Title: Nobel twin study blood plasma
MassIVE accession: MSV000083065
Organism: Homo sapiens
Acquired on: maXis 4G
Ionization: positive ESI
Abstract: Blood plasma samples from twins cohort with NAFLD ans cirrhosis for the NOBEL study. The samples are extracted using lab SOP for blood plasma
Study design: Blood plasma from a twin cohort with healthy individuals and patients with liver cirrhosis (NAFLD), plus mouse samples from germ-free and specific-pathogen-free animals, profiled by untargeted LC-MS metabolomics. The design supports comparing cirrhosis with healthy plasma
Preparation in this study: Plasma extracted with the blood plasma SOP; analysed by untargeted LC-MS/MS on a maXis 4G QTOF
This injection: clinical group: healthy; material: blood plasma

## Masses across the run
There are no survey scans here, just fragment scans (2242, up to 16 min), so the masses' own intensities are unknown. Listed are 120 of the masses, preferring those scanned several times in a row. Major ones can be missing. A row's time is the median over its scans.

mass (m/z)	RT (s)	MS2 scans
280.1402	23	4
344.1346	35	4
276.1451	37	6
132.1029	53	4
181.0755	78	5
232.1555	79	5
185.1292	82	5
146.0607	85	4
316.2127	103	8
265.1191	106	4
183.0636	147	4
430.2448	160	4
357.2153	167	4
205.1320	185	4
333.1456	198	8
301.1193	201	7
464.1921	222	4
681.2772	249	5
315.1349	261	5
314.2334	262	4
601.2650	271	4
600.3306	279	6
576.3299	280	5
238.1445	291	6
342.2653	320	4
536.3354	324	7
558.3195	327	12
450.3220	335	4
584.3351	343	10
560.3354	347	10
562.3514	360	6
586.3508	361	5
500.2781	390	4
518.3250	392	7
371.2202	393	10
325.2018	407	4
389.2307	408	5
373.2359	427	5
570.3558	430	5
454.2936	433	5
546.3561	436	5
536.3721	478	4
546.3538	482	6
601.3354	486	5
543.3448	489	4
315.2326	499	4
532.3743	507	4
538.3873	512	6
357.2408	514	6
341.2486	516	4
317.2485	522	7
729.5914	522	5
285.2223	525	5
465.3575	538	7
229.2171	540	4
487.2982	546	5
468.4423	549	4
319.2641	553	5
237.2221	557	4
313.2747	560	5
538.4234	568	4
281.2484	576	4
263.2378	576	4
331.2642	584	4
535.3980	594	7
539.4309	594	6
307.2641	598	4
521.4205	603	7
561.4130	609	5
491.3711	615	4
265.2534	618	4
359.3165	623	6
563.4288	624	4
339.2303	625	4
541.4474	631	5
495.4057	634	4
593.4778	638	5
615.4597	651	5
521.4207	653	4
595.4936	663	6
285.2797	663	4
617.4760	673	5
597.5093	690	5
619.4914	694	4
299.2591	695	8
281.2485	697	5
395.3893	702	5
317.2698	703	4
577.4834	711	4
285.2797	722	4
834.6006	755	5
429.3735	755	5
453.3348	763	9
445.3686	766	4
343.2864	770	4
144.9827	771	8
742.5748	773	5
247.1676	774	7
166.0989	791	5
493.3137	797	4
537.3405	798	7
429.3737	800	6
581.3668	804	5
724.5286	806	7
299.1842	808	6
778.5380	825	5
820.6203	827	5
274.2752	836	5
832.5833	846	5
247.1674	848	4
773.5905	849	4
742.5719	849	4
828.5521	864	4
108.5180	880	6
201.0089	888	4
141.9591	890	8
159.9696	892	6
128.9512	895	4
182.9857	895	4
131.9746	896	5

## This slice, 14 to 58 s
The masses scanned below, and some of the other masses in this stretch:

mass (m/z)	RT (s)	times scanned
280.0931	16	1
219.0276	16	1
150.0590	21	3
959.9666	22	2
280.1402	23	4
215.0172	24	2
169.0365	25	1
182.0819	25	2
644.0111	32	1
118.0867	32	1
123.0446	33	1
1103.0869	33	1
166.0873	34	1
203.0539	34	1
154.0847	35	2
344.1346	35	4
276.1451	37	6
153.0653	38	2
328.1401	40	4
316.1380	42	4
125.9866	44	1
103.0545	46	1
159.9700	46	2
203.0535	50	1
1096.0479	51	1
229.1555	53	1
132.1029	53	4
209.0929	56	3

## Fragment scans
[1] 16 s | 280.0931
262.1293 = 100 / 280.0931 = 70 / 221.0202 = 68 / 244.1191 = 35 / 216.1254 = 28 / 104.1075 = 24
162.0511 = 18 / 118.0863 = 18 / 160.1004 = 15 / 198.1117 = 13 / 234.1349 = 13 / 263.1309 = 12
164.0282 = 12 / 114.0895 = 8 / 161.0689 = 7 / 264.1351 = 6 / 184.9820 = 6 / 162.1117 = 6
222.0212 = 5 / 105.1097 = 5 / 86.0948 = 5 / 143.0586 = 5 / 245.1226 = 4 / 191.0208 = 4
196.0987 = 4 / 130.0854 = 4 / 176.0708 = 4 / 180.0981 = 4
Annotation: The ion is C8H20NNaO6P+. A better scan would help confirm this.

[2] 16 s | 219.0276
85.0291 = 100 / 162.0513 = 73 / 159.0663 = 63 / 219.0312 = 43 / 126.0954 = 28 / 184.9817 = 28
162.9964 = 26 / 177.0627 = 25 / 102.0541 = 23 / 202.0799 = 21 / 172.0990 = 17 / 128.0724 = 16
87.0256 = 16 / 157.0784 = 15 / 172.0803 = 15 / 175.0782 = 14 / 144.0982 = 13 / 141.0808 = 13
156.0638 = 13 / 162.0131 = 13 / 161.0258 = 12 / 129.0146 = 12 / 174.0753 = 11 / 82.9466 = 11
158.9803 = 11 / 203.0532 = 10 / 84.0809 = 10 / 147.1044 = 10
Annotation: By mass alone: 85.0291 C4H5O2+. Formula: undetermined. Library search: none.

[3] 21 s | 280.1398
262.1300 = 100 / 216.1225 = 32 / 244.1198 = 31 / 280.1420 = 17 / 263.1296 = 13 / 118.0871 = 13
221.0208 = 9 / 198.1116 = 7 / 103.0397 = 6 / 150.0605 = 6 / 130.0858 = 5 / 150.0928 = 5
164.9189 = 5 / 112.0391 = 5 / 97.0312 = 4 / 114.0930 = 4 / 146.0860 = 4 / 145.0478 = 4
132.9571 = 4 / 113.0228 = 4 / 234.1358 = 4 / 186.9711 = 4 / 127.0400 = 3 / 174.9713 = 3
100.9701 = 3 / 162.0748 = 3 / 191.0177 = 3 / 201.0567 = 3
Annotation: C11H22NO7+; most likely C11H21NO7 as [M+H]+. No structure assigned.
Possible structures for C11H21NO7 [M+H]+ (probability): N-(1-Deoxy-1-fructosyl)valine, CC(C)C(NCC1(O)OC(CO)C(O)C1O)C(=O)O: 7%; CC(C)C(NC(C=O)C(O)C(O)C(O)CO)C(=O)O: 7%; N-(1-deoxy-fructopyranos-1-yl)-valine betaine, CC(C)C(NCC1(O)OCC(O)C(O)C1O)C(=O)O: 4%; something else: 82%
Peak assignments: 280.1420 C11H22NO7+ precursor; 262.1300 C11H20NO6+ (H2O lost); 244.1198 C11H18NO5+ (2 H2O lost); 216.1225 C10H18NO4+ (CH2O2 + H2O lost); 150.0928 C9H12NO+; 130.0858 C6H12NO2+; 118.0871 C5H12NO2+; 112.0391 C5H6NO2+; 103.0397 C4H7O3+

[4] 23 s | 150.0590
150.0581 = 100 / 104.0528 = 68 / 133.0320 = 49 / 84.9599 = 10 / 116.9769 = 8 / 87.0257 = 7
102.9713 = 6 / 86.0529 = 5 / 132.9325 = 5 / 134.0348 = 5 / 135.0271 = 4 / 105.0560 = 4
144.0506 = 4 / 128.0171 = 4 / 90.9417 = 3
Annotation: Likely Methionine, CSCCC(N)C(=O)O (C5H11NO2S, [M+H]+). A better scan would help confirm this.
Possible structures for C5H11NO2S [M+H]+ (probability): Methionine, CSCCC(N)C(=O)O: 81%; something else: 19%
Peak assignments: 150.0581 C5H12NO2S+ precursor; 133.0320 C5H9O2S+ (NH3 lost); 104.0528 C4H10NS+ (CH2O2 lost); 87.0257 C4H7S+ (CH5NO2 lost)

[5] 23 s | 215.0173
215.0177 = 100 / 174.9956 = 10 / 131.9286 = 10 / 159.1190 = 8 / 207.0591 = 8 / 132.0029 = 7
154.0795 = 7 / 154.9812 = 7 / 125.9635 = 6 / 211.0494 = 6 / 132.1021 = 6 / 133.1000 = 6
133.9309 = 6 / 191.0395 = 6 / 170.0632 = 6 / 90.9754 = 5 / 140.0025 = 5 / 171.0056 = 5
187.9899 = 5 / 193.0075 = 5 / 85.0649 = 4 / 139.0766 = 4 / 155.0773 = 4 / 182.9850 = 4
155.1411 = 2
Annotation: Best ion formula, uncertain: C6H8NaO7+. A better scan would help confirm this.

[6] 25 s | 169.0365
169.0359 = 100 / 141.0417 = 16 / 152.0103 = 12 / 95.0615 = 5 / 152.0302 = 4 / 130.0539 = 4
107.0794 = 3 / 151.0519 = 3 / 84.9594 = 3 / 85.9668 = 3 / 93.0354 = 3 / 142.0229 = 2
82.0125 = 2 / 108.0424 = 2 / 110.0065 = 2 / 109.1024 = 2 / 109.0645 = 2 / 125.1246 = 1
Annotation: Likely Uric acid, O=c1[nH]c(=O)c2[nH]c(O)nc2[nH]1 (C5H4N4O3, [M+H]+).

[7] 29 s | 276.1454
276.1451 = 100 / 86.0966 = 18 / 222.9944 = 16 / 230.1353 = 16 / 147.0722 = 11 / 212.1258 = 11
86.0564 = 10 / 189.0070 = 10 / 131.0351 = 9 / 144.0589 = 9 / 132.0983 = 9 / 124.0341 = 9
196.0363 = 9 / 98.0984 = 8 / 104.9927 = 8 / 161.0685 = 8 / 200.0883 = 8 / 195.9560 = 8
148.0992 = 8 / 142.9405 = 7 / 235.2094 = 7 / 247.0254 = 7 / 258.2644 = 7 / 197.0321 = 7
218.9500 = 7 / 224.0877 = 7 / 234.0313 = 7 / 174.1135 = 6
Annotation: Best ion formula, uncertain: C12H22NO6+. A better scan would help confirm this.

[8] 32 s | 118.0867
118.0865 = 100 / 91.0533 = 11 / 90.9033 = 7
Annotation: Best ion formula, uncertain: C5H12NO2+.

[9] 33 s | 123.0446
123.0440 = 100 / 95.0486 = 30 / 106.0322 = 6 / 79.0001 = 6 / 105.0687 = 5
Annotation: The ion is C7H7O2+. Possibly formed in the source.
Peak assignments: 123.0440 C7H7O2+ precursor; 95.0486 C6H7O+ (CO lost)

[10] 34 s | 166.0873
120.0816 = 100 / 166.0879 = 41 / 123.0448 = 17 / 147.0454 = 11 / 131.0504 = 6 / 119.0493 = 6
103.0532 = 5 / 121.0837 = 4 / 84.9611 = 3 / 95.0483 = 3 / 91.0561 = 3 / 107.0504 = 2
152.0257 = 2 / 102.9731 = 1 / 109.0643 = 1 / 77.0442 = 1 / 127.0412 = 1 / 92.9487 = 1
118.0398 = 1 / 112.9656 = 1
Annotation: C9H12NO2+; most likely C9H11NO2 as [M+H]+. No structure assigned.
Possible structures (probability): Phenylalanine, NC(Cc1ccccc1)C(=O)O as [M+H]+: 15%; Cinnamic acid, O=C(O)C=Cc1ccccc1 as [M+NH4]+: 6%; something else: 79%
Peak assignments: 166.0879 C9H12NO2+ precursor; 131.0504 C9H7O+ (H2O + NH3 lost); 123.0448 C7H7O2+ (C2H5N lost); 120.0816 C8H10N+ (CH2O2 lost); 119.0493 C8H7O+ (CH5NO lost)

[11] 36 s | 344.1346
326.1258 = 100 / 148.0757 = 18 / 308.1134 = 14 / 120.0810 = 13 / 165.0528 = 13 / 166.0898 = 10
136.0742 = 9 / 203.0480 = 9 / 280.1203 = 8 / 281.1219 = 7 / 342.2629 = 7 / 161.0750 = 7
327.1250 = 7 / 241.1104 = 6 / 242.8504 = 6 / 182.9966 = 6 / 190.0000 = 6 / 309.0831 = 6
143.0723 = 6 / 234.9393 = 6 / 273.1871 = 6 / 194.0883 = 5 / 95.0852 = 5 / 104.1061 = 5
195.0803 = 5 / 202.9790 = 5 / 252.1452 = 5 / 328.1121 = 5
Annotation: Best ion formula, uncertain: C15H22NO8+.
Peak assignments: 326.1258 C15H20NO7+ (H2O lost); 308.1134 C15H18NO6+ (2 H2O lost); 280.1203 C14H18NO5+ (CH2O2 + H2O lost); 195.0803 C14H11O+; 190.0000 C5H4NO7+; 148.0757 C9H10NO+; 120.0810 C8H10N+; 95.0852 C7H11+

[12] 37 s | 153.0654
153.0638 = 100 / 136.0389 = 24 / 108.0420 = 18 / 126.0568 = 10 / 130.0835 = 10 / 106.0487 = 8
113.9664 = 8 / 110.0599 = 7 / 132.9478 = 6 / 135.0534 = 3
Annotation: Mass differences fit NH3 to 136.0389, HNCO to 110.0599. Formula: undetermined. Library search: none.

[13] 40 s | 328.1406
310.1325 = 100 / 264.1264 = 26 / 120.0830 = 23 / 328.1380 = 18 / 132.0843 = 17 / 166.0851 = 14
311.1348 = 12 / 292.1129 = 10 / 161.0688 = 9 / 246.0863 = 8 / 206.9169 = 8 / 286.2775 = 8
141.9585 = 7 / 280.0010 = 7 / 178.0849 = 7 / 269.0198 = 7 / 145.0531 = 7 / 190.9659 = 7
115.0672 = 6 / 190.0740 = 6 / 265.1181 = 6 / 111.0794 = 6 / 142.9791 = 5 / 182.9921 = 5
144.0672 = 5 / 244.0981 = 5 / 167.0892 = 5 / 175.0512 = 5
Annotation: The ion is C15H22NO7+. A better scan would help confirm this.

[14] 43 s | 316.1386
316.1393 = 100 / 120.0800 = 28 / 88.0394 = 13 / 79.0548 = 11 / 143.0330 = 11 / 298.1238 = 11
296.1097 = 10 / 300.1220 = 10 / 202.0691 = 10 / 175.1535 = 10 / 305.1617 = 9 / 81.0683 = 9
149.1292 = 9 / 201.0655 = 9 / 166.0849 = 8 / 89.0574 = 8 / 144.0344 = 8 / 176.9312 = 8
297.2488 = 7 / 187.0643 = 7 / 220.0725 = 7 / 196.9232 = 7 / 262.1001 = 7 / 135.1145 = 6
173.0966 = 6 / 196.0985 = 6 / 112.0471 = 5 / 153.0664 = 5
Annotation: The ion is C12H23NNaO7+. Another ion of the same compound would help confirm this.

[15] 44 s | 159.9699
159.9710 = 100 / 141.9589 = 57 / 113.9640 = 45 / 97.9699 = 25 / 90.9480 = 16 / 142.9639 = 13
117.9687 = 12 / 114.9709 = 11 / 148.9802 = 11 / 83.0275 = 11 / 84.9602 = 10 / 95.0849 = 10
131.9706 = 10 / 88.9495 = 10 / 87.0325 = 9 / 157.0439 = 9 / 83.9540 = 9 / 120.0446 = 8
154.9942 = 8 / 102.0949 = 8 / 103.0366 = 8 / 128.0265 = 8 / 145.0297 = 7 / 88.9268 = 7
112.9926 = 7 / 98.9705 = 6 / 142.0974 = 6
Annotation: Best ion formula, uncertain: C4H2NO4S+.

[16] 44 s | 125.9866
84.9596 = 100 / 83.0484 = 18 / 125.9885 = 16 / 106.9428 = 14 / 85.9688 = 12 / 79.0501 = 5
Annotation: Probably not a sample metabolite as such: calcium adduct ion, CaC3H4NO2+. A better scan would help confirm this.

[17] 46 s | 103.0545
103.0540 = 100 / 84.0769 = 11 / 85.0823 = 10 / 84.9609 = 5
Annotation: Best ion formula, uncertain: C8H7+. A better scan would help confirm this.

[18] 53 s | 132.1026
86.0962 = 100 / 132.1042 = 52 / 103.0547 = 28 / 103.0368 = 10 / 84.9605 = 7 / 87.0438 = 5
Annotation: Mass differences fit CH2O2 to 86.0962. By mass alone: 86.0962 C5H12N+. Commonly read as 86.0962 (leucine or isoleucine immonium), though other structures fit. Tentative formulas, best first: C6H14NO2+ 0.43. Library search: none.

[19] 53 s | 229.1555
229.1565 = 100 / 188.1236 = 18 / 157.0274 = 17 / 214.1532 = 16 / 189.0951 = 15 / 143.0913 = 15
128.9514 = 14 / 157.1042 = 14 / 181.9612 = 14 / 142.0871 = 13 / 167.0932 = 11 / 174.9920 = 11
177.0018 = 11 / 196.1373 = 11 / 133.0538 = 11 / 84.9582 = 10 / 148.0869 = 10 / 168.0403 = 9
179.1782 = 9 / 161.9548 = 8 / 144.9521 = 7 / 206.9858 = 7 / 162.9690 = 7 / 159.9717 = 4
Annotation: The ion is C11H21N2O3+. A better scan would help confirm this. Some main peaks are unassigned, so the spectrum may be mixed.

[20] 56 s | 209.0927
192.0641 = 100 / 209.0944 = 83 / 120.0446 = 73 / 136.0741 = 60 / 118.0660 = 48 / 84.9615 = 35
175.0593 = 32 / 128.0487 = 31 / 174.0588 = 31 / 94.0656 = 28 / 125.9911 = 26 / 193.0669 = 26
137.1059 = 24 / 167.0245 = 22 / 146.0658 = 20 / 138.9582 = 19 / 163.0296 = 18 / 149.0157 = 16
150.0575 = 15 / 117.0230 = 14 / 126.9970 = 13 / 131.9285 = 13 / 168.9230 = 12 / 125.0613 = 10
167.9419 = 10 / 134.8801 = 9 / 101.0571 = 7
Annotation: The ion is C10H13N2O3+.

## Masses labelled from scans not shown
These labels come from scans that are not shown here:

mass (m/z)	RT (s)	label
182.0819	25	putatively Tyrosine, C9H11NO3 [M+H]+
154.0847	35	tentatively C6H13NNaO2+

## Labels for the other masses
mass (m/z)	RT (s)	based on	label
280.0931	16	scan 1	probably C8H20NNaO6P+
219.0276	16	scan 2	no label
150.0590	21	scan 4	likely Methionine, C5H11NO2S [M+H]+
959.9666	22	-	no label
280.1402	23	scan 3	probably C11H21NO7 [M+H]+
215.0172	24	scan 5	tentatively C6H8NaO7+
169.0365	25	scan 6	likely Uric acid, C5H4N4O3 [M+H]+
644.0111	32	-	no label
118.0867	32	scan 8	tentatively C5H12NO2+
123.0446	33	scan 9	C7H7O2+
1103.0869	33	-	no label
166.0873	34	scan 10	probably C9H11NO2 [M+H]+
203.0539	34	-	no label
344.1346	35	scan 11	tentatively C15H22NO8+
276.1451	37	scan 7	tentatively C12H22NO6+
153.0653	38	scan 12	no label
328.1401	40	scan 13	probably C15H22NO7+
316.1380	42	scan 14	probably C12H23NNaO7+
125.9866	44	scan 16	probably a calcium adduct ion
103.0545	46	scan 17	tentatively C8H7+
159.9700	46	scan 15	tentatively C4H2NO4S+
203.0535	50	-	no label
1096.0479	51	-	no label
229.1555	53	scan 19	probably C11H21N2O3+ (the spectrum may be mixed)
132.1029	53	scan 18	no label
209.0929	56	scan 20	probably C10H13N2O3+